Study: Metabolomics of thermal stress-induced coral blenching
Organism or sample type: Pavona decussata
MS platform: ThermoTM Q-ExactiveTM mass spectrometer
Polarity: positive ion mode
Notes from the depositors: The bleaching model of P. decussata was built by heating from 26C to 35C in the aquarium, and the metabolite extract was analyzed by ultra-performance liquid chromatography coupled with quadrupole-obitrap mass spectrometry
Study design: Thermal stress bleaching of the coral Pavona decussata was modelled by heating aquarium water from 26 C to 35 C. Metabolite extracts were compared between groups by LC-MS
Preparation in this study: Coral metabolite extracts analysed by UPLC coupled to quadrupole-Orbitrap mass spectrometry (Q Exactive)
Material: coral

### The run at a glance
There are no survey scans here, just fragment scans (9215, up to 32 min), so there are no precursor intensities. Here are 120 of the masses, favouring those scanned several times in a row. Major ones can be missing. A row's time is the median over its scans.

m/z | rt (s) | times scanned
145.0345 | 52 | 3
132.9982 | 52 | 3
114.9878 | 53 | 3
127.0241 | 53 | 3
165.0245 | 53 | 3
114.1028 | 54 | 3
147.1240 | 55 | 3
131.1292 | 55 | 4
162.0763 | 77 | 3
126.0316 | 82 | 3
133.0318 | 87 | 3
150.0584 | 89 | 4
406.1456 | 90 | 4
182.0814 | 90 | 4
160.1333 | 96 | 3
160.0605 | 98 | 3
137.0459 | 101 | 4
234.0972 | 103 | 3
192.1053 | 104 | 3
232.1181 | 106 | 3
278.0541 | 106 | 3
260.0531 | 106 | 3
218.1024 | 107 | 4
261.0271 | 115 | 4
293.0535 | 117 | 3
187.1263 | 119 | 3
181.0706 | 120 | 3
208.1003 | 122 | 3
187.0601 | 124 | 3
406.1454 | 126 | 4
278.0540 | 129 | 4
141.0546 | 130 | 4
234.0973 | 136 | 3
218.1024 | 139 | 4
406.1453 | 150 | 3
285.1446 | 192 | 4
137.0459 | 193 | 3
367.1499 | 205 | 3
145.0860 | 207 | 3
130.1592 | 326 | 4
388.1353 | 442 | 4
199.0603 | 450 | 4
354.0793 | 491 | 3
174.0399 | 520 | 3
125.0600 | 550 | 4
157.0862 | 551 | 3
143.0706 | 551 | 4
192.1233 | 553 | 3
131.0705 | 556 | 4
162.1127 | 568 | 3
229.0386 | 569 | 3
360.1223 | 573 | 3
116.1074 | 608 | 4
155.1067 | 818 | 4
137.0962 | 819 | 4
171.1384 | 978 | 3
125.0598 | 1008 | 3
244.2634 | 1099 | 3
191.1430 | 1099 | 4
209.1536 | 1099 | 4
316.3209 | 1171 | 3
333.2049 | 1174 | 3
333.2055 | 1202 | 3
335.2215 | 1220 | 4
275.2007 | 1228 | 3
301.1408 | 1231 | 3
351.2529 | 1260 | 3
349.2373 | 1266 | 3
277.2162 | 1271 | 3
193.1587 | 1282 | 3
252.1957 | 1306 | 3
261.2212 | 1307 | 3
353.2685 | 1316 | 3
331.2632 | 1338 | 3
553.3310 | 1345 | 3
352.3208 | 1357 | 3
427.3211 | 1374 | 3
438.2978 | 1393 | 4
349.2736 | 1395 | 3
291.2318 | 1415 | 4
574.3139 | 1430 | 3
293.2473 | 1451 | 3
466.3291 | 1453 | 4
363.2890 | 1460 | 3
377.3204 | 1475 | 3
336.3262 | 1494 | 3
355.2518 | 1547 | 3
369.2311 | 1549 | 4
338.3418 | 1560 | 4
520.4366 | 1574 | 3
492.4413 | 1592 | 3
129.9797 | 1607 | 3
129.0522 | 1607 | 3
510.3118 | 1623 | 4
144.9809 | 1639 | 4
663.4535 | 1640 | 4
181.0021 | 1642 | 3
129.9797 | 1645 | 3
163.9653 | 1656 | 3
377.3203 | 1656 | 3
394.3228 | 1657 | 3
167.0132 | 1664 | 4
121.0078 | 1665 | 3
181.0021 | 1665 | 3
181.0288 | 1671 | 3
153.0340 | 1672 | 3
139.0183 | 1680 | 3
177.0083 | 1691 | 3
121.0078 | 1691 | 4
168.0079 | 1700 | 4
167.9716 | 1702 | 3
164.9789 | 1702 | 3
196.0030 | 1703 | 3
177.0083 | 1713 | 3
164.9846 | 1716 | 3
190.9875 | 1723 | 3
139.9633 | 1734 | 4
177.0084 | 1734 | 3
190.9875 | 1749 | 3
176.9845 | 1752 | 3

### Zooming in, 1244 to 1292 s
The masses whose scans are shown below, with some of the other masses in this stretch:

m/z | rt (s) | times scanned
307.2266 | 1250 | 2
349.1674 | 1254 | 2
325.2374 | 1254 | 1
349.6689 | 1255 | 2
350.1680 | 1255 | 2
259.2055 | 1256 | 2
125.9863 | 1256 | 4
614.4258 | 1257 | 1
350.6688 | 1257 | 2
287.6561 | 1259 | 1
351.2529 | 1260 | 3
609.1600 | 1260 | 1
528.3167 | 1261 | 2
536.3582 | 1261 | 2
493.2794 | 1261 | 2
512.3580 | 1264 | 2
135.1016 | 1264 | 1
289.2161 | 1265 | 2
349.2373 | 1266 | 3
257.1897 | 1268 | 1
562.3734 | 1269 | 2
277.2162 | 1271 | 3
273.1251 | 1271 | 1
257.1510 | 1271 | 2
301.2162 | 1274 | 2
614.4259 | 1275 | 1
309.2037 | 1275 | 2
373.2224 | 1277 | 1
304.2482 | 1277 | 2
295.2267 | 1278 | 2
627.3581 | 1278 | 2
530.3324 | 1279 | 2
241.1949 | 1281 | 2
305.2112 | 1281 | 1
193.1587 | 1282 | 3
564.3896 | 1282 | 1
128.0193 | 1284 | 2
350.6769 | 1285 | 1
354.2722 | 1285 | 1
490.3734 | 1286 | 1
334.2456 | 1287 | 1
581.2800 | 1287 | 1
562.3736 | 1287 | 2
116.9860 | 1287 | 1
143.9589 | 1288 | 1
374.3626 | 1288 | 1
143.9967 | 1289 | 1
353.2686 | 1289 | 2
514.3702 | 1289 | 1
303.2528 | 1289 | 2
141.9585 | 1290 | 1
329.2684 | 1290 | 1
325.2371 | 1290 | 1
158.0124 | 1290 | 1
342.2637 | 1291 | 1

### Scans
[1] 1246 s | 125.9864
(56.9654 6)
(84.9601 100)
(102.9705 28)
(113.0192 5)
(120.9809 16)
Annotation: Likely calcium adduct ion: CaC3H4NO2+.

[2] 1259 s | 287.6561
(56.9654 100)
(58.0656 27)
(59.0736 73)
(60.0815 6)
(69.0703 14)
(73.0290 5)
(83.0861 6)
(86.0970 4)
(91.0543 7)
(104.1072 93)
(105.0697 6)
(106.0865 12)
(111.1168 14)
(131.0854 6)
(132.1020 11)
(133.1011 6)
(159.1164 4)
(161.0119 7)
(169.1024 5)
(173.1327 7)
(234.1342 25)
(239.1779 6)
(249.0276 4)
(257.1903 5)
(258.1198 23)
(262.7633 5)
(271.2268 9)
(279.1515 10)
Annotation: Small ions: 83.0861 C6H11+, 73.0290 C3H5O2+, 69.0703 C5H9+, 60.0815 C3H10N+, 58.0656 C3H8N+. No formula scored well. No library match.

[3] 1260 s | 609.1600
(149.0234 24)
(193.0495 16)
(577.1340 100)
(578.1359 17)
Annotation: Mass differences fit CH4O to 577.1340. Ranked ion formulas (unconfirmed): C31H29O13+ 0.78. Top candidate: [M+H]+ of C31H28O13. Assuming C31H29O13+: assigned product ions: 577.1340 C30H25O12+, 193.0495 C10H9O4+, 149.0234 C8H5O3+. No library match.

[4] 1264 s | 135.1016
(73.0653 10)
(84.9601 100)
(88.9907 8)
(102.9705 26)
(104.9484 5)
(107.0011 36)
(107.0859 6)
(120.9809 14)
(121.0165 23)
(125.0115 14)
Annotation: The ion is C6H15O3+. Much of the strong signal is not assigned to this ion.

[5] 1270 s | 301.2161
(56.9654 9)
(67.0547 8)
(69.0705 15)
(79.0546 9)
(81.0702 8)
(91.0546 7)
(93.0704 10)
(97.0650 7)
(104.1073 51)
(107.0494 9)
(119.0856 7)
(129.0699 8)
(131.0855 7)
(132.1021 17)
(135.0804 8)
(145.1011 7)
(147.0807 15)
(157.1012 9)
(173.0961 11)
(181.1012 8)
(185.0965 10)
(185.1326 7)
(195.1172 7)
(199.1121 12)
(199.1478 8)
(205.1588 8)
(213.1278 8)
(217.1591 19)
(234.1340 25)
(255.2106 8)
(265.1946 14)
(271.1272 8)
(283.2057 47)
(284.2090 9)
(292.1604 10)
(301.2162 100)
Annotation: The ion is C20H29O2+.
Peaks:
m/z 67.0547 C5H7+
m/z 69.0705 C5H9+
m/z 79.0546 C6H7+
m/z 81.0702 C6H9+
m/z 91.0546 C7H7+
m/z 93.0704 C7H9+
m/z 97.0650 C6H9O+
m/z 107.0494 C7H7O+ loss of C13H22O
m/z 119.0856 C9H11+ loss of C11H18O2
m/z 129.0699 C10H9+ loss of C10H20O2
m/z 131.0855 C10H11+ loss of C10H18O2
m/z 135.0804 C9H11O+ loss of C11H18O
m/z 145.1011 C11H13+ loss of C9H16O2
m/z 147.0807 C10H11O+ loss of C10H18O
m/z 157.1012 C12H13+ loss of C8H16O2
m/z 173.0961 C12H13O+ loss of C8H16O
m/z 185.0965 C13H13O+ loss of C7H16O
m/z 185.1326 C14H17+ loss of C6H12O2
m/z 199.1121 C14H15O+ loss of C6H14O
m/z 199.1478 C15H19+ loss of C5H10O2
m/z 205.1588 C14H21O+ loss of C6H8O
m/z 213.1278 C15H17O+ loss of C5H12O
m/z 217.1591 C15H21O+ loss of C5H8O
m/z 255.2106 C19H27+ loss of CH2O2
m/z 283.2057 C20H27O+ loss of H2O
m/z 301.2162 precursor

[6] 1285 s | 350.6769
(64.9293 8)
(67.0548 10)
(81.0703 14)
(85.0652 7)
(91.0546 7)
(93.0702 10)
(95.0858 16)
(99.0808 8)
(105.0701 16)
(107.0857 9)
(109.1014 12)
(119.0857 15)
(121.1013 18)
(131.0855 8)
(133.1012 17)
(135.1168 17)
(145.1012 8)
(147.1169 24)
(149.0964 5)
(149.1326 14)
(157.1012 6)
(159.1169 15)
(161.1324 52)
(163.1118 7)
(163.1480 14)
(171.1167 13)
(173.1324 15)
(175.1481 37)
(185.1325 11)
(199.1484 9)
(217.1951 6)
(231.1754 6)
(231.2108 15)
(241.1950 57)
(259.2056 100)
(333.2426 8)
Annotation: Small ions: 149.1326 C11H17+, 149.0964 C10H13O+, 147.1169 C11H15+, 145.1012 C11H13+, 135.1168 C10H15+, 133.1012 C10H13+, 131.0855 C10H11+, 121.1013 C9H13+, 119.0857 C9H11+, 109.1014 C8H13+, 107.0857 C8H11+, 105.0701 C8H9+, 99.0808 C6H11O+, 95.0858 C7H11+, 93.0702 C7H9+, 91.0546 C7H7+, 85.0652 C5H9O+, 81.0703 C6H9+, 67.0548 C5H7+. No formula scored well. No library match.

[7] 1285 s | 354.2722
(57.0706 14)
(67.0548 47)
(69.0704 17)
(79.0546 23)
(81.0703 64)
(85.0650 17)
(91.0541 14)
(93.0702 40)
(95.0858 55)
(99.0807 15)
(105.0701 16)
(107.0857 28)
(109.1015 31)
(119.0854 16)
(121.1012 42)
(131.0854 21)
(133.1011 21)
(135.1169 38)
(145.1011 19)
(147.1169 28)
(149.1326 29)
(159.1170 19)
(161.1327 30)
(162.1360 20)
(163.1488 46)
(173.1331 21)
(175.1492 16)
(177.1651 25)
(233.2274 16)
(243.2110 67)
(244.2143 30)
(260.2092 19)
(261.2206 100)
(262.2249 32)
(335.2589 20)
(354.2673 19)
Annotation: Ion formula probably C21H37O4+. What was isolated is the M+1 isotope of that ion.

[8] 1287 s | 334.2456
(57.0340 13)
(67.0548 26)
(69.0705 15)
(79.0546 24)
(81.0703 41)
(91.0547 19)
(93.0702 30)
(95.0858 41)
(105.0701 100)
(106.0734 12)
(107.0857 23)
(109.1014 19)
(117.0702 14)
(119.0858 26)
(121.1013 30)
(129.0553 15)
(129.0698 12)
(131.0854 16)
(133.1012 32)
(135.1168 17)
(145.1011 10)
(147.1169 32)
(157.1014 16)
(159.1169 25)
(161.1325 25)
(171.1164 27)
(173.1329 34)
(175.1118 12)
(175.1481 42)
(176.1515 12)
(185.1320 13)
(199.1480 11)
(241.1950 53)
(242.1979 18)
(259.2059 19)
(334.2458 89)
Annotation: The ion is C21H33O3+. What was isolated is the M+1 isotope of that ion.

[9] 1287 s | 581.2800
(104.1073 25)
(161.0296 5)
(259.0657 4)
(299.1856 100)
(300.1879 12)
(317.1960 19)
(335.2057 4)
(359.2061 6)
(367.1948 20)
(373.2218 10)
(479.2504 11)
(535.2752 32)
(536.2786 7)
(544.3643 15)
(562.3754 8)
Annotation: Mass differences fit CH2O2 to 535.2752. Small ions: 104.1073 C5H14NO+. Commonly read as 104.1073 (choline), though other structures fit. No formula scored well. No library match.

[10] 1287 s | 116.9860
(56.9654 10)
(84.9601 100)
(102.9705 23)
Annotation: Reads as inorganic or metal-containing ion.

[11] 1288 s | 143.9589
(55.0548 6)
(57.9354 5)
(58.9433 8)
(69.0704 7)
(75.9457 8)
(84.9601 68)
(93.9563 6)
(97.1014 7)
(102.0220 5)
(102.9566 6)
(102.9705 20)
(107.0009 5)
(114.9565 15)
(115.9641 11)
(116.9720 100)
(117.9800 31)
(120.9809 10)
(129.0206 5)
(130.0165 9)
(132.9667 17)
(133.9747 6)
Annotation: Reads as inorganic or metal-containing ion.

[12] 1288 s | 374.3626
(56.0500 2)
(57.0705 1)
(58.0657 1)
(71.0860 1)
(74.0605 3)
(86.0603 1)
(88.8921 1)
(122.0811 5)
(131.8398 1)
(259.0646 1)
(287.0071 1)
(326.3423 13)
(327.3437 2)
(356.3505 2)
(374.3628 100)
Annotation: Tentatively N,N-bis(2-hydroxyethyl)octadecan-1-amine oxide, CCCCCCCCCCCCCCCCCC[N+]([O-])(CCO)CCO or a related isomer (C22H47NO3, [M+H]+).
Peaks:
m/z 56.0500 C3H6N+
m/z 57.0705 C4H9+
m/z 58.0657 C3H8N+
m/z 71.0860 C5H11+
m/z 74.0605 C3H8NO+
m/z 86.0603 C4H8NO+
m/z 122.0811 C4H12NO3+
m/z 326.3423 C21H44NO+ loss of CH4O2
m/z 374.3628 precursor

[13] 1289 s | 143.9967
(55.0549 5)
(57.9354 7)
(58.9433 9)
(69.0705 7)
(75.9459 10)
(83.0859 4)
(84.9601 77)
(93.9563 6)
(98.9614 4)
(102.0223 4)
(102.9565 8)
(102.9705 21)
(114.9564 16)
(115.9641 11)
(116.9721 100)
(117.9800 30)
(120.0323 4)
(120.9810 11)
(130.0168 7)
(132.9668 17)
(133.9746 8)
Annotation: Reads as inorganic or metal-containing ion.

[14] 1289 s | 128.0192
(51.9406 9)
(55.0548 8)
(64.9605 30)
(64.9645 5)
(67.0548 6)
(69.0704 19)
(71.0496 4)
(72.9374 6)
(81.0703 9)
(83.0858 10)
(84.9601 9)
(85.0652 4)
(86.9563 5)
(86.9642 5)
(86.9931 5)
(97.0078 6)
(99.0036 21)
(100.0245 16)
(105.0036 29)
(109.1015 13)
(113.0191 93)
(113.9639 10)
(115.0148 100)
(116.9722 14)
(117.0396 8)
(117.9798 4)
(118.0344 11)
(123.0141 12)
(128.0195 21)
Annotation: Mass differences fit CO to 100.0245. No formula scored well. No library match.

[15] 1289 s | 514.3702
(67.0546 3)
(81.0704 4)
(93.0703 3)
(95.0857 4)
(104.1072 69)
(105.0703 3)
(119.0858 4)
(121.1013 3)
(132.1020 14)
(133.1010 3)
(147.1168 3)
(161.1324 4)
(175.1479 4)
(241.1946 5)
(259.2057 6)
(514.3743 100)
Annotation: Small ions: 161.1324 C12H17+, 132.1020 C6H14NO2+, 119.0858 C9H11+, 104.1072 C5H14NO+, 95.0857 C7H11+, 81.0704 C6H9+. Commonly read as 104.1072 (choline), though other structures fit. No formula scored well. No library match.

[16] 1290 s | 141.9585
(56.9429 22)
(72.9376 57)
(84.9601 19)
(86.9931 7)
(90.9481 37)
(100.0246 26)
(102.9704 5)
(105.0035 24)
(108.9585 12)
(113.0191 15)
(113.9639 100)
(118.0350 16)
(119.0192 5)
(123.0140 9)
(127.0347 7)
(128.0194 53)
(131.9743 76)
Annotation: Likely iron adduct ion: FeC3H4NO2+.

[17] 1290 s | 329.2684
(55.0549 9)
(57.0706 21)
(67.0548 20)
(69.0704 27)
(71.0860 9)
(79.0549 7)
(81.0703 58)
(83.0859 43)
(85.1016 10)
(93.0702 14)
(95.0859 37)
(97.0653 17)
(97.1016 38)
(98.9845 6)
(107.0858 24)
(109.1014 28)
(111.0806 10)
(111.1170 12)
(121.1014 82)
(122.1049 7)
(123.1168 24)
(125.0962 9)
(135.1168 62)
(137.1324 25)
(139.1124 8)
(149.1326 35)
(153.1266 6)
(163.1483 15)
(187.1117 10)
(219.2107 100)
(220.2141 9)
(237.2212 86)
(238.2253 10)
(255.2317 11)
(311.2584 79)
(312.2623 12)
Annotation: Likely the lipid MG 16:1 (C19H36O4, [M+H]+).
Peaks:
m/z 55.0549 C4H7+
m/z 57.0706 C4H9+
m/z 67.0548 C5H7+
m/z 69.0704 C5H9+
m/z 71.0860 C5H11+
m/z 79.0549 C6H7+
m/z 81.0703 C6H9+
m/z 83.0859 C6H11+
m/z 85.1016 C6H13+
m/z 93.0702 C7H9+
m/z 95.0859 C7H11+
m/z 97.0653 C6H9O+
m/z 97.1016 C7H13+
m/z 107.0858 C8H11+
m/z 109.1014 C8H13+
m/z 111.0806 C7H11O+
m/z 111.1170 C8H15+
m/z 121.1014 C9H13+
m/z 123.1168 C9H15+
m/z 125.0962 C8H13O+
m/z 135.1168 C10H15+
m/z 137.1324 C10H17+ loss of C9H20O4
m/z 139.1124 C9H15O+ loss of C10H22O3
m/z 149.1326 C11H17+
m/z 163.1483 C12H19+
m/z 219.2107 C16H27+
m/z 237.2212 C16H29O+ loss of C3H8O3
m/z 255.2317 C16H31O2+ loss of C3H6O2
m/z 311.2584 C19H35O3+ loss of H2O

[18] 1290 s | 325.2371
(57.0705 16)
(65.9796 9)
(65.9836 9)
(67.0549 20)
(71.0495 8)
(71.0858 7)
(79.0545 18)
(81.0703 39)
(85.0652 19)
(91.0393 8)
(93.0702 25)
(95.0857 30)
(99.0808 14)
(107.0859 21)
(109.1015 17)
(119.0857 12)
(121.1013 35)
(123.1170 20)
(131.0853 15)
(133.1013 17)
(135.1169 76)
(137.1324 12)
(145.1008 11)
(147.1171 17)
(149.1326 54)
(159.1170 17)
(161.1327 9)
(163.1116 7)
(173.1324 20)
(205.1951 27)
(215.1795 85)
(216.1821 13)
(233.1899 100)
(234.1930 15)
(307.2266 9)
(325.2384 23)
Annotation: Likely the lipid MG 16:3 (C19H32O4, [M+H]+).
Peaks:
m/z 57.0705 C4H9+
m/z 67.0549 C5H7+
m/z 71.0495 C4H7O+
m/z 71.0858 C5H11+
m/z 79.0545 C6H7+
m/z 81.0703 C6H9+
m/z 85.0652 C5H9O+
m/z 91.0393 C3H7O3+
m/z 93.0702 C7H9+
m/z 95.0857 C7H11+
m/z 99.0808 C6H11O+
m/z 107.0859 C8H11+
m/z 109.1015 C8H13+
m/z 119.0857 C9H11+
m/z 121.1013 C9H13+
m/z 123.1170 C9H15+
m/z 131.0853 C10H11+
m/z 133.1013 C10H13+ loss of C9H20O4
m/z 135.1169 C10H15+ loss of C9H18O4
m/z 137.1324 C10H17+ loss of C9H16O4
m/z 145.1008 C11H13+
m/z 147.1171 C11H15+ loss of C8H18O4
m/z 149.1326 C11H17+ loss of C8H16O4
m/z 159.1170 C12H15+
m/z 161.1327 C12H17+ loss of C7H16O4
m/z 163.1116 C11H15O+ loss of C8H18O3
m/z 173.1324 C13H17+
m/z 205.1951 C15H25+ loss of C4H8O4
m/z 215.1795 C16H23+
m/z 233.1899 C16H25O+ loss of C3H8O3
m/z 307.2266 C19H31O3+ loss of H2O
m/z 325.2384 precursor

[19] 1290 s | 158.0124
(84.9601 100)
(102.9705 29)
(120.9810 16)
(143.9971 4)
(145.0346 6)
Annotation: Likely calcium adduct ion: CaC4H8NO3+.

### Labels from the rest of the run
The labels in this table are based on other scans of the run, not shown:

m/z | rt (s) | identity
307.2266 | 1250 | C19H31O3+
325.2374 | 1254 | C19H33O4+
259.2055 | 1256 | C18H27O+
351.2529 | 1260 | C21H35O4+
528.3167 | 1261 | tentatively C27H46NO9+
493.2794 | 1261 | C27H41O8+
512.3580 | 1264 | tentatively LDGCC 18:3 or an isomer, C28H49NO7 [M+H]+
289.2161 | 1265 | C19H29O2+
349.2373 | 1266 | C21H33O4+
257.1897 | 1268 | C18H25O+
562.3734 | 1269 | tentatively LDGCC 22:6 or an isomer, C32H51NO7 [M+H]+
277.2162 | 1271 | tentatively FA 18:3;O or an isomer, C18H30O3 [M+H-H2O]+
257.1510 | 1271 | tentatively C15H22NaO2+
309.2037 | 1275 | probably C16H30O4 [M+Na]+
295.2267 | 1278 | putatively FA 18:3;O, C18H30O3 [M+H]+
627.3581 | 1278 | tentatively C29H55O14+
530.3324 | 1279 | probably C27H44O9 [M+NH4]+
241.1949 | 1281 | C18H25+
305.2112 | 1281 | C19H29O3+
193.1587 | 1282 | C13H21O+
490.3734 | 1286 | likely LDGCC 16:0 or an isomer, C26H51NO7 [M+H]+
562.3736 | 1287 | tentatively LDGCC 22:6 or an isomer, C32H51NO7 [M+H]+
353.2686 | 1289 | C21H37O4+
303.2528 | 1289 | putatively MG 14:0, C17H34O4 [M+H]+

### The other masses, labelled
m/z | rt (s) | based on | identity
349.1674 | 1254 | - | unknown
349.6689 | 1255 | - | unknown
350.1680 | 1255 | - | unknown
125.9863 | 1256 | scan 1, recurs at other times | probably a calcium adduct ion (perhaps background, or a peak's tail)
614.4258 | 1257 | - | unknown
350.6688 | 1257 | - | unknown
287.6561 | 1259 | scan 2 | unknown
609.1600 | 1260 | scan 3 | unknown
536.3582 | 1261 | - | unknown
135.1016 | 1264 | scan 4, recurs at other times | probably C6H15O3+ (the spectrum may be mixed) (perhaps background, or a peak's tail)
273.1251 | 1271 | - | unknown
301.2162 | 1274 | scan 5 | C20H29O2+
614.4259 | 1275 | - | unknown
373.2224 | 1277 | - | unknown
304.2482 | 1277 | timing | probably [M+NH4]+ of the molecule that gives 309.2037 (C16H30O4)
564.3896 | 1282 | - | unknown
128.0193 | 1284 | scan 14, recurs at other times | unknown (perhaps background, or a peak's tail)
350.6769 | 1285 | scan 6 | unknown
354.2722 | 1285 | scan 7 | perhaps an isotope peak of C21H37O4+
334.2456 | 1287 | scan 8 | perhaps an isotope peak of C21H33O3+
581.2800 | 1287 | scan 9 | unknown
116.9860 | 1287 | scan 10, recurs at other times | probably an inorganic or metal-containing ion (perhaps background, or a peak's tail)
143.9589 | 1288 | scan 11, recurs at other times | probably an inorganic or metal-containing ion (perhaps background, or a peak's tail)
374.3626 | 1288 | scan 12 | tentatively N,N-bis(2-hydroxyethyl)octadecan-1-amine oxide or an isomer, C22H47NO3 [M+H]+, usually a lab contaminant
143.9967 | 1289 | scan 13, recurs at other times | probably an inorganic or metal-containing ion (perhaps background, or a peak's tail)
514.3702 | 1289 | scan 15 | unknown
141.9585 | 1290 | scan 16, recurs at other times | probably an iron adduct ion (perhaps background, or a peak's tail)
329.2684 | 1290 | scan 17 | likely MG 16:1, C19H36O4 [M+H]+
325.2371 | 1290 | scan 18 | likely MG 16:3, C19H32O4 [M+H]+
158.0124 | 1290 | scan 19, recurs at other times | probably a calcium adduct ion (perhaps background, or a peak's tail)
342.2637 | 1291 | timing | probably [M+NH4]+ of the molecule that gives 325.2371 (likely MG 16:3)

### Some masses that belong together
- At 1275 s, 2 masses probably come from one molecule, C16H30O4: 309.2037 [M+Na]+ and 304.2482 [M+NH4]+.
- At 1290 s, 2 masses probably come from one molecule, likely MG 16:3 (C19H32O4): 325.2371 [M+H]+ and 342.2637 [M+NH4]+.